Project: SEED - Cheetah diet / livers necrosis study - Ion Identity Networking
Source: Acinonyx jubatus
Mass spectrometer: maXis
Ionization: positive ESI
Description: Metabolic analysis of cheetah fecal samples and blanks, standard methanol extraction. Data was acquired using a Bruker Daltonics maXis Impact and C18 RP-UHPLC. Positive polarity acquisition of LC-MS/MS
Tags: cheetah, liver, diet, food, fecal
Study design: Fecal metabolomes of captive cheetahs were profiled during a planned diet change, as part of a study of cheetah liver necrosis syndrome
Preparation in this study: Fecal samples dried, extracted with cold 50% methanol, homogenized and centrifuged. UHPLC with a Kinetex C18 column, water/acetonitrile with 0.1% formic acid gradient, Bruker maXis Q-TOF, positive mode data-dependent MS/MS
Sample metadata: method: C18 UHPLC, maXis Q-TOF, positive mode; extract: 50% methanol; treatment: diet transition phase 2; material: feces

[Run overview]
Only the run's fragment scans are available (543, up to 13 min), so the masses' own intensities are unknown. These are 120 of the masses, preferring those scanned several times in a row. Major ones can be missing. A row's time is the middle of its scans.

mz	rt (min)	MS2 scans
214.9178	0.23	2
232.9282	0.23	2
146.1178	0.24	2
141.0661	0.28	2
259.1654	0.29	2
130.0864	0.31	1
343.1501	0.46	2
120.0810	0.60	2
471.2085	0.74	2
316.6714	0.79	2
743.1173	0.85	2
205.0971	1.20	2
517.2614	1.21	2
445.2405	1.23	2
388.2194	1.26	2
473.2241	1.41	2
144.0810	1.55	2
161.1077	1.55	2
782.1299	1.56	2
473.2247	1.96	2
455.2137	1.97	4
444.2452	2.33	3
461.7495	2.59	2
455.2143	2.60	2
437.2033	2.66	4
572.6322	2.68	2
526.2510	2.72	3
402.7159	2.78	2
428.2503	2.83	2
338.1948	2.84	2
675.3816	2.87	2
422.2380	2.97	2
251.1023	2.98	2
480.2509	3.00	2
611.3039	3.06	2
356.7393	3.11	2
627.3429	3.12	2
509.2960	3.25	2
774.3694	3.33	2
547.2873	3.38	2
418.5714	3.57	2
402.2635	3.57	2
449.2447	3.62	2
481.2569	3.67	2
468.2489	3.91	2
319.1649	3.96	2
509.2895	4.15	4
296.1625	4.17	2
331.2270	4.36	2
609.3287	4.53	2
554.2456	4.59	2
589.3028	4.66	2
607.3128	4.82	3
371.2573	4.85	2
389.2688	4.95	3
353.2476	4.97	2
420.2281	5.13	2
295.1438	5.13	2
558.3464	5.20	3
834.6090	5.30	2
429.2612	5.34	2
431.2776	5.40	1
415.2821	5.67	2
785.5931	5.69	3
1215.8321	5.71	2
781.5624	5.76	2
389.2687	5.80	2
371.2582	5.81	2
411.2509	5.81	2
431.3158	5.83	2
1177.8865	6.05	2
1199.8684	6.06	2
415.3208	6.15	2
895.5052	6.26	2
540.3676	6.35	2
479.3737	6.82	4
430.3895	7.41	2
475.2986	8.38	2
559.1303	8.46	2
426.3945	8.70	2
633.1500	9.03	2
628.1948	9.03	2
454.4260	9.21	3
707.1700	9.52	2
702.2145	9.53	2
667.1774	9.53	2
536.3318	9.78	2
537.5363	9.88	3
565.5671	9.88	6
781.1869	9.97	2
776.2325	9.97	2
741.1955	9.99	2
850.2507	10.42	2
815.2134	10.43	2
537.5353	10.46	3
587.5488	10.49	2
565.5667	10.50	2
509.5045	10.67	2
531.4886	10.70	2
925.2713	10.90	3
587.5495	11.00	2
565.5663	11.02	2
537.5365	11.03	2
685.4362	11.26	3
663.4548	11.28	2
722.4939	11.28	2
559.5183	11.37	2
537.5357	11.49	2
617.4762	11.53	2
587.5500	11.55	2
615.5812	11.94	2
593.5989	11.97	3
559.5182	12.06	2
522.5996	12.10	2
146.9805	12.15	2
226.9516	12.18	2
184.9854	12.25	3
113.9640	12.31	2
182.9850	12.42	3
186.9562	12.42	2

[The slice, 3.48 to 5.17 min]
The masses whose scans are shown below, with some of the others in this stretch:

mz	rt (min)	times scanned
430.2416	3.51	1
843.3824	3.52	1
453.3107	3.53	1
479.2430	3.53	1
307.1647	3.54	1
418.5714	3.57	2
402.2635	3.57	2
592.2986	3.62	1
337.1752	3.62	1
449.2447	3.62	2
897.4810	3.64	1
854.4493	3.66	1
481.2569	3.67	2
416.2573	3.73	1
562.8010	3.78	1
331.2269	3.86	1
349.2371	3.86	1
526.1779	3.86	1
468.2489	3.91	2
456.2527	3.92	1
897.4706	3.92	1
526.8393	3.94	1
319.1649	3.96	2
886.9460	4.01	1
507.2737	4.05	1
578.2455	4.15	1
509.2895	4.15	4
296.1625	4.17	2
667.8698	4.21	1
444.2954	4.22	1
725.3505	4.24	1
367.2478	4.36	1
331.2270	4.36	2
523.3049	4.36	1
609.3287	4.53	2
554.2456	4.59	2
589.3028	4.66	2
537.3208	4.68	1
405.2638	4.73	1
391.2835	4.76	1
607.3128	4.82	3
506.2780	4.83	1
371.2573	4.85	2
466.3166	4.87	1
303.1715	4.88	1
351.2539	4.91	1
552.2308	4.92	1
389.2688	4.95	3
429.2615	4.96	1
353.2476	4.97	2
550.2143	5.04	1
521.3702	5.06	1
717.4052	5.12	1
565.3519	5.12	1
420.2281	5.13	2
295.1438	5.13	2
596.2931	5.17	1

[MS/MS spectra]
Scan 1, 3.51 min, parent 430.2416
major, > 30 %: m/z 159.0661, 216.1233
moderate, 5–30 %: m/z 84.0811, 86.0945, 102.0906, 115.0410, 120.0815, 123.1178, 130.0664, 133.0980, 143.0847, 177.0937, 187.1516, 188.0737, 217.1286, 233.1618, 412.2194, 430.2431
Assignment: Low-mass fragments fit 120.0815 C8H10N+, 84.0811 C5H10N+.

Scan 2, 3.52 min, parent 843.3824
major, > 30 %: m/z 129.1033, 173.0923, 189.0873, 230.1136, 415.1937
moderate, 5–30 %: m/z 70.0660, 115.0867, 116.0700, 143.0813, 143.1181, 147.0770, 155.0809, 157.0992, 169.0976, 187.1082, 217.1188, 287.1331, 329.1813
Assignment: Low-mass fragments fit 173.0923 C7H13N2O3+, 169.0976 C8H13N2O2+, 147.0770 C5H11N2O3+, 143.1181 C7H15N2O+, 143.0813 C6H11N2O2+, 115.0867 C5H11N2O+.

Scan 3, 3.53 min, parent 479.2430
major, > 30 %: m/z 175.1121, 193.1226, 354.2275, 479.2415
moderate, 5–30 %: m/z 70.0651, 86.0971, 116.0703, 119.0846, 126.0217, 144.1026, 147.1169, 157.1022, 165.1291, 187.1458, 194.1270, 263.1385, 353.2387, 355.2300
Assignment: Low-mass fragments fit 147.1169 C11H15+, 144.1026 C7H14NO2+, 116.0703 C5H10NO2+, 86.0971 C5H12N+, 70.0651 C4H8N+.

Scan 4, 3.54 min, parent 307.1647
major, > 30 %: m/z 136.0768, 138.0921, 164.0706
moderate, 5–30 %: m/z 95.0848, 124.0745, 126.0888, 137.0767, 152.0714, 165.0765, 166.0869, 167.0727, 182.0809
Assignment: Composition C16H23N2O4+; not identified further. A better scan would help confirm this.
Assigned peaks: m/z 95.0848 C7H11+; m/z 136.0768 C8H10NO+; m/z 138.0921 C8H12NO+; m/z 152.0714 C8H10NO2+; m/z 164.0706 C9H10NO2+; m/z 166.0869 C9H12NO2+; m/z 182.0809 C9H12NO3+

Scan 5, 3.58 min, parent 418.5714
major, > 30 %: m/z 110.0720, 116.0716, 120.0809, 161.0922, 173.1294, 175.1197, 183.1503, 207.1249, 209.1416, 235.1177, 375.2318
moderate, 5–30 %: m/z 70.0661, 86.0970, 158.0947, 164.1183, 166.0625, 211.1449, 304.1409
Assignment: Low-mass fragments fit 164.1183 C9H14N3+, 161.0922 C6H13N2O3+, 120.0809 C8H10N+, 86.0970 C5H12N+.

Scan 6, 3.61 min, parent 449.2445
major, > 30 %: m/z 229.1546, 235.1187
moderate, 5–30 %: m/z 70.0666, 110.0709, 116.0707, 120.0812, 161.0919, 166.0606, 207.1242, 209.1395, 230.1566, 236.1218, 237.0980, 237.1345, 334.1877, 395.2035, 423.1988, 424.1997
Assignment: Reads as magnesium adduct ion (MgC17H37N4O8+).

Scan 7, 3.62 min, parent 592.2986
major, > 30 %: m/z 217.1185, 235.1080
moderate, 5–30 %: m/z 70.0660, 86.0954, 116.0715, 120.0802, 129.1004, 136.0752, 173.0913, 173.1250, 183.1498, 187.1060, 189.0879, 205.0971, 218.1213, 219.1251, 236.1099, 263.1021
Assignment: Ion C28H42N5O9+, likely [M+H]+ of C28H41N5O9; structure open.
Possible structures for C28H41N5O9 [M+H]+ (probability): CC(C)CC(NC(=O)C(Cc1ccccc1)NC(=O)C(N)CC(=O)O)C(=O)N1CCCC1C(=O)NC(C(=O)O)C(C)O (in silico) 7%; CCC(C)C(NC(=O)C(Cc1ccccc1)NC(=O)C(N)CC(=O)O)C(=O)N1CCCC1C(=O)NC(C(=O)O)C(C)O (in silico) 6%; something else 87%
Assigned peaks: m/z 70.0660 C4H8N+; m/z 116.0715 C5H10NO2+; m/z 120.0802 C8H10N+; m/z 136.0752 C8H10NO+; m/z 183.1498 C10H19N2O+; m/z 189.0879 C7H13N2O4+; m/z 205.0971 C11H13N2O2+; m/z 217.1185 C9H17N2O4+; m/z 235.1080 C12H15N2O3+; m/z 263.1021 C13H15N2O4+

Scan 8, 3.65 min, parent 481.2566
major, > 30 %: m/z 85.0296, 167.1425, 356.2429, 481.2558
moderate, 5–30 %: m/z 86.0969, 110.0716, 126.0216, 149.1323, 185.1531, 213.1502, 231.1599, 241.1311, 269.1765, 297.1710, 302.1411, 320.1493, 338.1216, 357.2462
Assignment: Ion C21H41N2O8S+, likely [M+H]+ of C21H40N2O8S; structure open. Class: Fatty Acyls.
Possible structures for C21H40N2O8S [M+H]+ (probability): C[N+](C)(C)CC(CC(=O)[O-])OC(=O)CCCCCCCCCCC(=O)NCCS(=O)(=O)O (in silico) 22%; something else 78%
Assigned peaks: m/z 86.0969 C5H12N+; m/z 126.0216 C2H8NO3S+; m/z 149.1323 C11H17+; m/z 167.1425 C11H19O+; m/z 185.1531 C11H21O2+; m/z 231.1599 C12H23O4+; m/z 241.1311 C12H19NO4+•; m/z 297.1710 C16H25O5+; m/z 356.2429 C19H34NO5+; m/z 481.2558 C21H41N2O8S+ (precursor)

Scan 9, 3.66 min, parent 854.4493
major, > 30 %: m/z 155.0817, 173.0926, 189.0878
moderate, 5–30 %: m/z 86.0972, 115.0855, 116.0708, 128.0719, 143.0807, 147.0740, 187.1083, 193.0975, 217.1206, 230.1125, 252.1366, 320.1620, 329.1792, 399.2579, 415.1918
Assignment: Low-mass fragments fit 173.0926 C7H13N2O3+, 155.0817 C7H11N2O2+, 116.0708 C5H10NO2+, 86.0972 C5H12N+.

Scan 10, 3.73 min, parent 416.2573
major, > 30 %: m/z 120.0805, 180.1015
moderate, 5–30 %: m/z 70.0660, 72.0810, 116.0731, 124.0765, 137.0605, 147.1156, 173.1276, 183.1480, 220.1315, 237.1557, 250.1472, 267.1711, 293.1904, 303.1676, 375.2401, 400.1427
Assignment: Low-mass fragments fit 137.0605 C8H9O2+, 124.0765 C7H10NO+, 120.0805 C8H10N+, 72.0810 C4H10N+.

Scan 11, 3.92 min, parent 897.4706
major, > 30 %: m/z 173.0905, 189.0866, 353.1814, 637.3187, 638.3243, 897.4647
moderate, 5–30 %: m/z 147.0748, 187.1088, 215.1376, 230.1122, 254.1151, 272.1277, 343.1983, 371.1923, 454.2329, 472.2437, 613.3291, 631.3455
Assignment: Tentative composition C44H65N8O12+.
Assigned peaks: m/z 187.1088 C8H15N2O3+; m/z 189.0866 C7H13N2O4+; m/z 230.1122 C7H14N6O3+•; m/z 254.1151 C12H12N7+; m/z 272.1277 C16H18NO3+; m/z 897.4647 C44H65N8O12+ (precursor)

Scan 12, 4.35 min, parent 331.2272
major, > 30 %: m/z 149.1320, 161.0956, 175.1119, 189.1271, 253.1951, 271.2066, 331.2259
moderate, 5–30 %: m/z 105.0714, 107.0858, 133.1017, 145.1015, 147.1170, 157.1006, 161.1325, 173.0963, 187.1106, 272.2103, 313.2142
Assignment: Composition C21H31O3+; not identified further.
Possible structures for C21H30O3 [M+H]+ (probability): CC(=O)OC1CCC2(C)C(CCC3C4=CCC(=O)C4(C)CCC32)C1 11%; CC(=O)OC1CCC2(C)C(CCC3C4=CC(=O)CC4(C)CCC32)C1 7%; CC(=O)OC1CCC2(C)C(CCC3C4CCC(=O)C(C)=C4CC32)C1 5%; CC(=O)OC1CCC2(C)C3=CC(=O)C4(C)CCCC4C3CCC2C1 4%; something else 73%
Assigned peaks: m/z 107.0858 C8H11+; m/z 133.1017 C10H13+; m/z 145.1015 C11H13+; m/z 147.1170 C11H15+; m/z 149.1320 C11H17+; m/z 157.1006 C12H13+; m/z 161.0956 C11H13O+; m/z 161.1325 C12H17+; m/z 173.0963 C12H13O+; m/z 175.1119 C12H15O+; m/z 189.1271 C13H17O+; m/z 253.1951 C19H25+; m/z 271.2066 C19H27O+; m/z 331.2259 C21H31O3+ (precursor)

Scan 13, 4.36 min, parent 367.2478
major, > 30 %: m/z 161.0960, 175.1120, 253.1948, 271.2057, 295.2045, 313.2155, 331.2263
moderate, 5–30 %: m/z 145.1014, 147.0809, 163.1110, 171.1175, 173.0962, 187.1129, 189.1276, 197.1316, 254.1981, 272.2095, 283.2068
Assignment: [M+H]+ of C21H34O5; best candidate, uncertain: Cortolone, CC12CCC(O)CC1CCC1C2C(=O)CC2(C)C1CCC2(O)C(O)CO.
Possible structures for C21H34O5 [M+H]+ (probability): Cortolone, CC12CCC(O)CC1CCC1C2C(=O)CC2(C)C1CCC2(O)C(O)CO 56%; something else 44%
Assigned peaks: m/z 145.1014 C11H13+; m/z 147.0809 C10H11O+; m/z 161.0960 C11H13O+; m/z 171.1175 C13H15+; m/z 173.0962 C12H13O+; m/z 175.1120 C12H15O+; m/z 187.1129 C13H15O+; m/z 189.1276 C13H17O+; m/z 253.1948 C19H25+; m/z 271.2057 C19H27O+; m/z 283.2068 C20H27O+; m/z 313.2155 C21H29O2+; m/z 331.2263 C21H31O3+

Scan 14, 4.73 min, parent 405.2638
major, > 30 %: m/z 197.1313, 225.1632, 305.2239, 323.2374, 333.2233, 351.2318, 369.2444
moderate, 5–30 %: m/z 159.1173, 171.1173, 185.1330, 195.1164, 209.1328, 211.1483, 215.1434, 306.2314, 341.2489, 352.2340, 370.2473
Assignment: Likely 3a-7,12-diketo-cholanic-acid, CC(CCC(=O)O)C1CCC2C3C(=O)CC4CC(O)CCC4(C)C3CC(=O)C12C or a close isomer (C24H36O5, [M+H]+). Class: Steroids and steroid derivatives.
Possible structures for C24H36O5 [M+H]+ (probability): 3a-7,12-diketo-cholanic-acid, CC(CCC(=O)O)C1CCC2C3C(=O)CC4CC(O)CCC4(C)C3CC(=O)C12C 44%; CC(CCC(=O)O)C1CC(=O)C2=C3CCC4CC(O)CCC4(C)C3CC(O)C21C 5%; CC12CCC(O)CC1CC(=O)C1(C)C2CC(=O)C2(C)C(CCCC(=O)O)CCC21 5%; 3alpha-Hydroxy-11,12-dioxo-5beta-cholan-24-oic Acid, CC(CCC(=O)O)C1CCC2C3CCC4CC(O)CCC4(C)C3C(=O)C(=O)C12C 4%; 2beta,3beta-Dihydroxy-6-oxo-5alpha-chol-7-en-24-oic acid, CC(CCC(=O)O)C1CCC2C3=CC(=O)C4CC(O)C(O)CC4(C)C3CCC21C 3%; something else 39%
Assigned peaks: m/z 159.1173 C12H15+; m/z 171.1173 C13H15+; m/z 185.1330 C14H17+; m/z 195.1164 C15H15+; m/z 209.1328 C16H17+; m/z 211.1483 C16H19+; m/z 215.1434 C15H19O+; m/z 225.1632 C17H21+; m/z 323.2374 C23H31O+; m/z 341.2489 C23H33O2+; m/z 351.2318 C24H31O2+; m/z 369.2444 C24H33O3+

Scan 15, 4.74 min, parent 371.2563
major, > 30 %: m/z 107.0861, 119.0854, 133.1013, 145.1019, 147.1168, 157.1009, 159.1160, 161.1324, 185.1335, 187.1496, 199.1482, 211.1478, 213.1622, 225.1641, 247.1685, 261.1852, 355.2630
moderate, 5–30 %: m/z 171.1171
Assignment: Composition C24H35O3+; not identified further. Class: Steroids and steroid derivatives.
Assigned peaks: m/z 107.0861 C8H11+; m/z 119.0854 C9H11+; m/z 133.1013 C10H13+; m/z 145.1019 C11H13+; m/z 147.1168 C11H15+; m/z 157.1009 C12H13+; m/z 161.1324 C12H17+; m/z 171.1171 C13H15+; m/z 185.1335 C14H17+; m/z 199.1482 C15H19+; m/z 211.1478 C16H19+; m/z 225.1641 C17H21+; m/z 261.1852 C17H25O2+

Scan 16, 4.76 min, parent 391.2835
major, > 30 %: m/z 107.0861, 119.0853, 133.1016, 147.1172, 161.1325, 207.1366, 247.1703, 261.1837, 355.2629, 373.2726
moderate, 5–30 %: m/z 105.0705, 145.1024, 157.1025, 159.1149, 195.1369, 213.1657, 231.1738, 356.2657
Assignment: Ion C24H39O4+, likely [M+H-H2O]+ of C24H40O5; structure open. Class: Steroids and steroid derivatives.
Possible structures (probability): 3alpha,12beta-Dihydroxy-5beta-chol-9(11)-en-24-oic Acid, CC(CCC(=O)O)C1CCC2C3CCC4CC(O)CCC4(C)C3=CC(O)C12C as [M+H]+ 14%; 3beta-Hydroxy-11-oxo-5beta-cholan-24-oic Acid, CC(CCC(=O)O)C1CCC2C3CCC4CC(O)CCC4(C)C3C(=O)CC12C as [M+H]+ 4%; CC(CCC(=O)O)C1CCC2C3C(O)CC4CC(O)CCC4(C)C3C(O)CC12C as [M+H-H2O]+ 4%; cholic acid, CC(CCC(=O)O)C1CCC2C3C(O)CC4CC(O)CCC4(C)C3CC(O)C12C as [M+H-H2O]+ 3%; something else 75%
Assigned peaks: m/z 105.0705 C8H9+; m/z 107.0861 C8H11+; m/z 119.0853 C9H11+; m/z 133.1016 C10H13+; m/z 145.1024 C11H13+; m/z 147.1172 C11H15+; m/z 161.1325 C12H17+; m/z 231.1738 C16H23O+; m/z 247.1703 C16H23O2+; m/z 355.2629 C24H35O2+

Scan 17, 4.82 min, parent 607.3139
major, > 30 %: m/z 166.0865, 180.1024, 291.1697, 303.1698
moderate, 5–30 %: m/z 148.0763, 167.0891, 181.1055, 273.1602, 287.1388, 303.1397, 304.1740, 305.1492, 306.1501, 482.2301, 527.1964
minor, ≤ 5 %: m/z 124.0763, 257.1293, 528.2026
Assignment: Tentative composition C33H43N4O7+. Class: Tetrapyrroles and derivatives.
Assigned peaks: m/z 124.0763 C7H10NO+; m/z 148.0763 C9H10NO+; m/z 166.0865 C9H12NO2+; m/z 180.1024 C10H14NO2+; m/z 257.1293 C15H17N2O2+; m/z 273.1602 C16H21N2O2+; m/z 287.1388 C16H19N2O3+; m/z 291.1697 C16H23N2O3+; m/z 303.1397 C21H19O2+; m/z 303.1698 C17H23N2O3+; m/z 305.1492 C16H21N2O4+; m/z 482.2301 C26H32N3O6+

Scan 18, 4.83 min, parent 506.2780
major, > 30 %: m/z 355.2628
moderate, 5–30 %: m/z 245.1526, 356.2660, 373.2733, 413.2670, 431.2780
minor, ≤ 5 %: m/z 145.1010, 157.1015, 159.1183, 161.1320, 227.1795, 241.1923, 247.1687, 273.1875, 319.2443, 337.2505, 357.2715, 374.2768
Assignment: Tentative composition C24H44NO8S+. This ion alone may not settle the call.

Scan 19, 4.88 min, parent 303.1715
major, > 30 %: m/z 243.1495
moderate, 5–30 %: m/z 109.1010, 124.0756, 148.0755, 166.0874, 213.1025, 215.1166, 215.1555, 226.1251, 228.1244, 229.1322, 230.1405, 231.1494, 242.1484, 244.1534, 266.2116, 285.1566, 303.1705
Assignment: Low-mass fragments fit 124.0756 C7H10NO+, 109.1010 C8H13+.

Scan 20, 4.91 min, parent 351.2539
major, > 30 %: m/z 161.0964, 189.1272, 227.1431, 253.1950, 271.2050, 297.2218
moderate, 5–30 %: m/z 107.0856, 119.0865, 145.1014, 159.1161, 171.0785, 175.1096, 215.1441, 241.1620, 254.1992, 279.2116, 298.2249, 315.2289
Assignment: [M+H]+ of C21H34O4; best candidate, uncertain: Pregnanetriolone, CC(O)C1(O)CCC2C3CCC4CC(O)CCC4(C)C3C(=O)CC21C. Class: Steroids and steroid derivatives.
Possible structures for C21H34O4 [M+H]+ (probability): Pregnanetriolone, CC(O)C1(O)CCC2C3CCC4CC(O)CCC4(C)C3C(=O)CC21C 50%; CC(O)C1C(O)CC2C3CCC4CC(O)CCC4(C)C3C(=O)CC21C 11%; CC(O)C1CCC2C3CCC4CC(O)CC(O)C4(C)C3C(=O)CC12C 4%; something else 35%
Assigned peaks: m/z 107.0856 C8H11+; m/z 119.0865 C9H11+; m/z 145.1014 C11H13+; m/z 159.1161 C12H15+; m/z 161.0964 C11H13O+; m/z 189.1272 C13H17O+; m/z 253.1950 C19H25+; m/z 271.2050 C19H27O+; m/z 279.2116 C21H27+; m/z 297.2218 C21H29O+

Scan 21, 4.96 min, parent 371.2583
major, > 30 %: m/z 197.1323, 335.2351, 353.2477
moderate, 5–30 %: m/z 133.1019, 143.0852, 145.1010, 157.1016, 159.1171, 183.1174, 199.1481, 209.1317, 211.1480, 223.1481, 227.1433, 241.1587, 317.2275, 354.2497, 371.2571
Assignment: Composition C24H35O3+; not identified further. Class: Steroids and steroid derivatives. May be an in-source fragment.
Assigned peaks: m/z 133.1019 C10H13+; m/z 143.0852 C11H11+; m/z 145.1010 C11H13+; m/z 157.1016 C12H13+; m/z 159.1171 C12H15+; m/z 183.1174 C14H15+; m/z 197.1323 C15H17+; m/z 199.1481 C15H19+; m/z 211.1480 C16H19+; m/z 223.1481 C17H19+; m/z 227.1433 C16H19O+; m/z 241.1587 C17H21O+; m/z 317.2275 C24H29+; m/z 353.2477 C24H33O2+; m/z 371.2571 C24H35O3+ (precursor)

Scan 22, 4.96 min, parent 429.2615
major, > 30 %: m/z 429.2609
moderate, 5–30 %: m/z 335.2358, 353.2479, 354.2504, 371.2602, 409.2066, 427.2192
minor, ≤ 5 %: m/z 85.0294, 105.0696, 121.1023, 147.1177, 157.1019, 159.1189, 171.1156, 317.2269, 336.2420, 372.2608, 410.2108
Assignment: Composition C24H38NaO5+; not identified further. A better scan would help confirm this.

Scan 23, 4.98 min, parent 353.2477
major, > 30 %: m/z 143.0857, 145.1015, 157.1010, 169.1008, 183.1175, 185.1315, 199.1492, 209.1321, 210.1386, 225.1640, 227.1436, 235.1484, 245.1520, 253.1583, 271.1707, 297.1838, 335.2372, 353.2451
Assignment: Composition C24H33O2+; not identified further. Class: Steroids and steroid derivatives. May be an in-source fragment.
Assigned peaks: m/z 143.0857 C11H11+; m/z 145.1015 C11H13+; m/z 157.1010 C12H13+; m/z 169.1008 C13H13+; m/z 183.1175 C14H15+; m/z 199.1492 C15H19+; m/z 209.1321 C16H17+; m/z 225.1640 C17H21+; m/z 227.1436 C16H19O+; m/z 235.1484 C18H19+; m/z 253.1583 C18H21O+; m/z 271.1707 C18H23O2+; m/z 335.2372 C24H31O+; m/z 353.2451 C24H33O2+ (precursor)

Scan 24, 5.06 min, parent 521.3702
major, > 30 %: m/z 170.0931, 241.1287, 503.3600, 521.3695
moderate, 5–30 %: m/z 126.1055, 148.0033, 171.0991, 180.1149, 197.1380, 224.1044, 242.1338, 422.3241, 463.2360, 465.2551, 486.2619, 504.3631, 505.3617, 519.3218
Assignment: Ion C28H49N4O5+, likely [M+H]+ of C28H48N4O5; structure open. A better scan would help confirm this.
Possible structures for C28H48N4O5 [M+H]+ (probability): CCCCCCC(O)CC=CCCCCCCCC(=O)NCCC(=O)NC(Cc1cncn1C)C(=O)O (in silico) 13%; something else 87%
Assigned peaks: m/z 170.0931 C7H12N3O2+; m/z 180.1149 C11H16O2+•; m/z 224.1044 C12H16O4+•; m/z 503.3600 C28H47N4O4+; m/z 521.3695 C28H49N4O5+ (precursor)

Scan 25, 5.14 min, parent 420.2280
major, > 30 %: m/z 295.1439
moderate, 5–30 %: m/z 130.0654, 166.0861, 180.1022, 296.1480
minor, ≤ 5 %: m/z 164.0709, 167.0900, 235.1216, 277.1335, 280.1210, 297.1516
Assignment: Tentative composition C25H30N3O3+.
Assigned peaks: m/z 130.0654 C9H8N+; m/z 166.0861 C9H12NO2+; m/z 180.1022 C10H14NO2+; m/z 295.1439 C18H19N2O2+

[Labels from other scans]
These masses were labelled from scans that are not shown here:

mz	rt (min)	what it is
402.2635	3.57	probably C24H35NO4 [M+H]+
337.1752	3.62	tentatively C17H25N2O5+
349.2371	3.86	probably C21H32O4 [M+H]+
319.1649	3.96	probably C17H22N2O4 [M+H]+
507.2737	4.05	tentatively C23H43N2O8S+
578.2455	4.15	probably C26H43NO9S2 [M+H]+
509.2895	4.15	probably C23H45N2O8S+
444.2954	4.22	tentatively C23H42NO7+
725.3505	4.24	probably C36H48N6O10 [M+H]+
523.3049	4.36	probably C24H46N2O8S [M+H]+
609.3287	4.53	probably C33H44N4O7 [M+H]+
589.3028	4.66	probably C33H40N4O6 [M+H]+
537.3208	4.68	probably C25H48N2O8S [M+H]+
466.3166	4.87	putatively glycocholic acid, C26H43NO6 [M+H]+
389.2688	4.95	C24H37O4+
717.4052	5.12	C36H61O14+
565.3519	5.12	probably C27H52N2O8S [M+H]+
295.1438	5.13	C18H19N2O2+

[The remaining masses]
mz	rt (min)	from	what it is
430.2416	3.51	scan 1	unassigned
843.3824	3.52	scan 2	unassigned
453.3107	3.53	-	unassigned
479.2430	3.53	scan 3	unassigned
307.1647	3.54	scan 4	probably C16H23N2O4+
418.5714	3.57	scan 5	unassigned
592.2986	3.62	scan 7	probably C28H41N5O9 [M+H]+
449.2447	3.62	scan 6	probably a magnesium adduct ion
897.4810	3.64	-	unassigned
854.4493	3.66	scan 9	unassigned
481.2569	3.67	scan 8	probably C21H40N2O8S [M+H]+
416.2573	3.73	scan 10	unassigned
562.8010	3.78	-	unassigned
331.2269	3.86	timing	probably [M+H-H2O]+ of the molecule that gives 349.2371 (C21H32O4)
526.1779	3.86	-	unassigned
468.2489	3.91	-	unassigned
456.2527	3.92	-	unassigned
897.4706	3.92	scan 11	tentatively C44H65N8O12+
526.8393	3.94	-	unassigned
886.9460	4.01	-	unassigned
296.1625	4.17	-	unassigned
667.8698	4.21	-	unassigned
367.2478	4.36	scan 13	tentatively Cortolone, C21H34O5 [M+H]+
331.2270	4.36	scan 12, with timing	probably [M+H-2H2O]+ of the molecule that gives 367.2478 (tentatively Cortolone)
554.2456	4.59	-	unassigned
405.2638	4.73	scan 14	likely 3a-7,12-diketo-cholanic-acid or an isomer, C24H36O5 [M+H]+
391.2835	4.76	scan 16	probably C24H40O5 [M+H-H2O]+
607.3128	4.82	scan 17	tentatively C33H43N4O7+
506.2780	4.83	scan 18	tentatively C24H44NO8S+
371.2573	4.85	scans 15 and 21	C24H35O3+
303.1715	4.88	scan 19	unassigned
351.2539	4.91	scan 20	tentatively Pregnanetriolone, C21H34O4 [M+H]+
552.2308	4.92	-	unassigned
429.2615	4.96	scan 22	probably C24H38NaO5+
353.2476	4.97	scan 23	C24H33O2+
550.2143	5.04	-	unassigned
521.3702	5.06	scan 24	probably C28H48N4O5 [M+H]+
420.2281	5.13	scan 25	tentatively C25H30N3O3+
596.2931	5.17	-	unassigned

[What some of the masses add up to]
- At 3.86 min, 2 masses probably come from one molecule, C21H32O4: 349.2371 [M+H]+ and 331.2269 [M+H-H2O]+.
- At 4.36 min, 2 masses probably come from one molecule, tentatively Cortolone (C21H34O5): 367.2478 [M+H]+ and 331.2270 [M+H-2H2O]+.